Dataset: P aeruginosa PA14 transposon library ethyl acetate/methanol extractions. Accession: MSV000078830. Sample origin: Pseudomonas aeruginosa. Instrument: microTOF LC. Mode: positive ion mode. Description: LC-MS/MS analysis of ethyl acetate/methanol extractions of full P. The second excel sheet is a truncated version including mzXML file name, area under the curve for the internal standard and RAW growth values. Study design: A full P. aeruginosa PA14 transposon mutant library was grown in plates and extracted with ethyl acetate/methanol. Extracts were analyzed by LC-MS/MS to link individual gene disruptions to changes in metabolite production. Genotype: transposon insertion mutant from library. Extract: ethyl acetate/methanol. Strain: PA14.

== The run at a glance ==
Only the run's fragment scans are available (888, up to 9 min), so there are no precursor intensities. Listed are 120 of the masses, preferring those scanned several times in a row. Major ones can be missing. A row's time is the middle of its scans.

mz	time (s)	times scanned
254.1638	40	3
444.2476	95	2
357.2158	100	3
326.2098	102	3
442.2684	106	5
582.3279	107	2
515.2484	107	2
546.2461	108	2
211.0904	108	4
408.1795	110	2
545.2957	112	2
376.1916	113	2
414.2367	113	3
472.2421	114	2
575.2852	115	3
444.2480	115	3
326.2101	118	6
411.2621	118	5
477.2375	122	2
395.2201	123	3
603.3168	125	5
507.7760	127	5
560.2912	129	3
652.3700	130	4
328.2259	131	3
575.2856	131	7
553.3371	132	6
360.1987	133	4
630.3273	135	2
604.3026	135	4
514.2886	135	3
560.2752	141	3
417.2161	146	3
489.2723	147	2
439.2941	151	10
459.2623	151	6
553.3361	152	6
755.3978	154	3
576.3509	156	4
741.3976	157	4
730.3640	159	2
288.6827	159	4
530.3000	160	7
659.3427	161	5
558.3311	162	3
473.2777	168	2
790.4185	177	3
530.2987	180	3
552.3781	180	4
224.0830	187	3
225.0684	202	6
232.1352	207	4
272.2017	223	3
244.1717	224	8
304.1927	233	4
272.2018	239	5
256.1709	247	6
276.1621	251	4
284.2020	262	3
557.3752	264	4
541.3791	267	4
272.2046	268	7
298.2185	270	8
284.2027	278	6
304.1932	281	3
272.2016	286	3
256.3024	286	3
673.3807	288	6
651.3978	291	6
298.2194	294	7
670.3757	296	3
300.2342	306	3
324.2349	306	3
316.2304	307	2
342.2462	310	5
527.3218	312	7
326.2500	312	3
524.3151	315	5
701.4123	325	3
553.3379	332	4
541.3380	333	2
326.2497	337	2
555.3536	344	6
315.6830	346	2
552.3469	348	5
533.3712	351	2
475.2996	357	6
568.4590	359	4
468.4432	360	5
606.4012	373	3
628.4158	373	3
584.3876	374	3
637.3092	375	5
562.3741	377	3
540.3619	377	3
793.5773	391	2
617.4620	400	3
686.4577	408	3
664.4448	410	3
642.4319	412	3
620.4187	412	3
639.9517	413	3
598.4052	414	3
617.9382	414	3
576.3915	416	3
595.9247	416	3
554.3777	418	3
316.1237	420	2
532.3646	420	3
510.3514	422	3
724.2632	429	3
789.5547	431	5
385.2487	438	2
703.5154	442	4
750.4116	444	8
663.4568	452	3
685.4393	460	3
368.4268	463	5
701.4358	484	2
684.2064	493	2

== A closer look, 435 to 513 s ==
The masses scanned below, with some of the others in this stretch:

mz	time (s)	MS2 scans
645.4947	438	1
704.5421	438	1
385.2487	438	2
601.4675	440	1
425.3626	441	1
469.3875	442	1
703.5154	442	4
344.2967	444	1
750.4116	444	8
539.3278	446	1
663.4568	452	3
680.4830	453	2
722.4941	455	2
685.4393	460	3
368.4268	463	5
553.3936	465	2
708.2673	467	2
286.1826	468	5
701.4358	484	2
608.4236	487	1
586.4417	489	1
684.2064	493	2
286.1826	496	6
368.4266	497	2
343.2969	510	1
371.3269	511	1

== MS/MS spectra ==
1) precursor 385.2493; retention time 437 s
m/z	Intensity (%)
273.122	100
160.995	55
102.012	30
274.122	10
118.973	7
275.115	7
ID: Likely formula C19H36N4S2 ([M+H]+, ion C19H37N4S2+).
Ranked candidates for C19H36N4S2 [M+H]+:
  6-(dioctylamino)-1H-1,3,5-triazine-2,4-dithione, CCCCCCCCN(CCCCCCCC)c1nc(=S)[nH]c(=S)[nH]1, p=0.10
  6-[bis(2-ethylhexyl)amino]-1H-1,3,5-triazine-2,4-dithione, CCCCC(CC)CN(CC(CC)CCCC)c1nc(=S)[nH]c(=S)[nH]1, p=0.06
  other, p=0.84
Assigned peaks:
  273.122 = C11H21N4S2+
  118.973 = C2H3N2S2+

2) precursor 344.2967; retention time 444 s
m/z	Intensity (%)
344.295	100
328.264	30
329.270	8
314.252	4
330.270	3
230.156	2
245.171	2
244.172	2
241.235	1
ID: Tentative composition C23H38NO+.
Assigned peaks:
  344.295 = C23H38NO+ (precursor)
  328.264 = C22H34NO+ (loss of CH4)
  244.172 = C16H22NO+
  230.156 = C15H20NO+

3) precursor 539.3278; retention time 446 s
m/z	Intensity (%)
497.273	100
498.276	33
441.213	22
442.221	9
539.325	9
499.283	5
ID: Tentative composition C31H49NaO4P+. Another ion of the same compound would help confirm this. Much of the strong signal is not assigned to this ion.

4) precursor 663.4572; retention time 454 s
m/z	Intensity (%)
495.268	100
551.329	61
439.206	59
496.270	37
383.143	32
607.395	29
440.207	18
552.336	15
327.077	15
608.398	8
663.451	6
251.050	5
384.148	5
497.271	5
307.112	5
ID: Likely Tris(2,4-di-tert-butylphenyl)phosphate, CC(C)(C)c1ccc(OP(=O)(Oc2ccc(C(C)(C)C)cc2C(C)(C)C)Oc2ccc(C(C)(C)C)cc2C(C)(C)C)c(C(C)(C)C)c1 (C42H63O4P, [M+H]+). Likely class: Organic phosphoric acids and derivatives.
Ranked candidates for C42H63O4P [M+H]+:
  Tris(2,4-di-tert-butylphenyl)phosphate, CC(C)(C)c1ccc(OP(=O)(Oc2ccc(C(C)(C)C)cc2C(C)(C)C)Oc2ccc(C(C)(C)C)cc2C(C)(C)C)c(C(C)(C)C)c1, p=0.83
  other, p=0.17
Assigned peaks:
  663.451 = C42H64O4P+ (precursor)
  607.395 = C38H56O4P+ (loss of C4H8)
  551.329 = C34H48O4P+
  495.268 = C30H40O4P+
  439.206 = C26H32O4P+
  383.143 = C22H24O4P+

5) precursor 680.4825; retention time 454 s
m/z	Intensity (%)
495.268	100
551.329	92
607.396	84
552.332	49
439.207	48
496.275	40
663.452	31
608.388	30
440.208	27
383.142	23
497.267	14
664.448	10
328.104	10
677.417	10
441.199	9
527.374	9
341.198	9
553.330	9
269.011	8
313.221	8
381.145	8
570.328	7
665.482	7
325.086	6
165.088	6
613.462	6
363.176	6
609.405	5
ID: Comes out with scan 4, and together they fit one molecule, C42H63O4P, as [M+H]+ there and [M+NH4]+ here. So this ion is probably C42H67NO4P+.
Assigned peaks:
  664.448 = C41H63NO4P+ (loss of CH4)
  663.452 = C42H64O4P+ (loss of NH3)
  609.405 = C38H58O4P+ (loss of C4H9N)
  608.388 = C37H55NO4P+ (loss of C5H12)
  607.396 = C38H56O4P+ (loss of C4H11N)
  551.329 = C34H48O4P+
  495.268 = C30H40O4P+
  439.207 = C26H32O4P+
  383.142 = C22H24O4P+

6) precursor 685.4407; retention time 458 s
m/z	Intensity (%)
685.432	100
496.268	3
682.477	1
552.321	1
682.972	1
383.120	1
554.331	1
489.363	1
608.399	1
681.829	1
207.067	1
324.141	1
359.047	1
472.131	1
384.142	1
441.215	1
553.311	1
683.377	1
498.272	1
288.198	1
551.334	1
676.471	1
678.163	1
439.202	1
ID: Tentative composition C42H63NaO4P+. Another ion of the same compound would help confirm this.

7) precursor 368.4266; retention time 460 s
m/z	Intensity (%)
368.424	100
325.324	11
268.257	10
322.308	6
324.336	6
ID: Tentative composition C25H54N+.

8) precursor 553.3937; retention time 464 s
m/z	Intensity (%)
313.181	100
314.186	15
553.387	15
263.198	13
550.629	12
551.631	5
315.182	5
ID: Likely formula C30H58O5S ([M+Na]+, ion C30H58NaO5S+).
Ranked candidates for C30H58O5S [M+Na]+:
  Didodecyl 3,3'-sulphinylbispropionate, CCCCCCCCCCCCOC(=O)CC[S+]([O-])CCC(=O)OCCCCCCCCCCCC, p=0.37
  other, p=0.63

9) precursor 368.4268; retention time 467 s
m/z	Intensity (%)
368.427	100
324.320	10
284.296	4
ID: Tentative composition C25H54N+. A better scan would help confirm this.

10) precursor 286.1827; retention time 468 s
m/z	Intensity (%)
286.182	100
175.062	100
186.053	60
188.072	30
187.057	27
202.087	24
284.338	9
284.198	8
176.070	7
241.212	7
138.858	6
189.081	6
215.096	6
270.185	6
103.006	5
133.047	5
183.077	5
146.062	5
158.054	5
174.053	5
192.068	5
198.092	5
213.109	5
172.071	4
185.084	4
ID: Reads as calcium adduct ion (CaC15H29NNa+).

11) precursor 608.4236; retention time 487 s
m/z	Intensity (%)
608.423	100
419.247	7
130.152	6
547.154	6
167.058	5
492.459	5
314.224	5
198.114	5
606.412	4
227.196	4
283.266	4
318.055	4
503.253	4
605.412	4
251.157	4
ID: Tentative composition C36H60NNaO3P+. Another ion of the same compound would help confirm this.

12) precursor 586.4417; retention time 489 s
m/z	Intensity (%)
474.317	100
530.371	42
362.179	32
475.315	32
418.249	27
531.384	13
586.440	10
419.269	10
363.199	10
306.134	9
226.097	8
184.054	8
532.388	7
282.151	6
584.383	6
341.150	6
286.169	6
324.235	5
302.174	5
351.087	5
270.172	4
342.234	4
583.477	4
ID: Tentative composition C36H61NO3P+. Likely class: Benzene and substituted derivatives. A better scan would help confirm this.
Assigned peaks:
  586.440 = C36H61NO3P+ (precursor)
  532.388 = C32H55NO3P+ (loss of C4H6)
  530.371 = C32H53NO3P+ (loss of C4H8)
  474.317 = C28H45NO3P+
  419.269 = C25H40O3P+
  418.249 = C24H37NO3P+

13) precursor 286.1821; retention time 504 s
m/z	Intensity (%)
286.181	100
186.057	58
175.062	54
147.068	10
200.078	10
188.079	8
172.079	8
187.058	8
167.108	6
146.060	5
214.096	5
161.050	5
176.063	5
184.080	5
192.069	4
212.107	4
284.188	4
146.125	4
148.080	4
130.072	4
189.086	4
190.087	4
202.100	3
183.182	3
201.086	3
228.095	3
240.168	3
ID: Likely formula C18H23NO2 ([M+H]+, ion C18H24NO2+). Likely class: Quinolines and derivatives. A better scan would help confirm this.
Assigned peaks:
  286.181 = C18H24NO2+ (precursor)
  212.107 = C14H14NO+ (loss of C4H10O)
  190.087 = C11H12NO2+ (loss of C7H12)
  186.057 = C11H8NO2+
  167.108 = C10H15O2+
  146.060 = C9H8NO+

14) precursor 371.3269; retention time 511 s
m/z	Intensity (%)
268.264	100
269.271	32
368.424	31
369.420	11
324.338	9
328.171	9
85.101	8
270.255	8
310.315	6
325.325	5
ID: Tentative composition C21H43N2O3+. A better scan would help confirm this.
Assigned peaks:
  268.264 = C17H34NO+
  85.101 = C6H13+

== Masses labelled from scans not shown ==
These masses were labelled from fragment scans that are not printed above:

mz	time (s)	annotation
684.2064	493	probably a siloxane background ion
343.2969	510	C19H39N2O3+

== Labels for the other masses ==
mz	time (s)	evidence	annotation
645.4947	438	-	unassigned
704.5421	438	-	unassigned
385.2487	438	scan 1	probably C19H36N4S2 [M+H]+
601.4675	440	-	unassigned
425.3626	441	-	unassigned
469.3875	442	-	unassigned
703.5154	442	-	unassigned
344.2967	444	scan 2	tentatively C23H38NO+
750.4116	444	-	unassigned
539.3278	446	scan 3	tentatively C31H49NaO4P+ (the spectrum may be mixed)
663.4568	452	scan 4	likely Tris(2,4-di-tert-butylphenyl)phosphate, C42H63O4P [M+H]+, usually a lab contaminant
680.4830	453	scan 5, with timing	probably [M+NH4]+ of the molecule that gives 663.4568 (likely Tris(2,4-di-tert-butylphenyl)phosphate), usually a lab contaminant
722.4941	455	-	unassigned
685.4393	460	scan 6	tentatively C42H63NaO4P+
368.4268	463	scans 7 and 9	tentatively C25H54N+
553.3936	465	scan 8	probably C30H58O5S [M+Na]+
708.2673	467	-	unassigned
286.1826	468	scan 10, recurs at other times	probably a calcium adduct ion (perhaps background, or a peak's tail)
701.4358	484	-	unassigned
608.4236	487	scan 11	tentatively C36H60NNaO3P+
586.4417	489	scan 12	tentatively C36H61NO3P+
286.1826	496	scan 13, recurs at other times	probably C18H23NO2 [M+H]+ (perhaps background, or a peak's tail)
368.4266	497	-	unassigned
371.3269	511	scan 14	tentatively C21H43N2O3+

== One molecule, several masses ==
- At 452 s, 2 masses probably come from one molecule, likely Tris(2,4-di-tert-butylphenyl)phosphate (C42H63O4P), usually a lab contaminant: 663.4568 [M+H]+ and 680.4830 [M+NH4]+.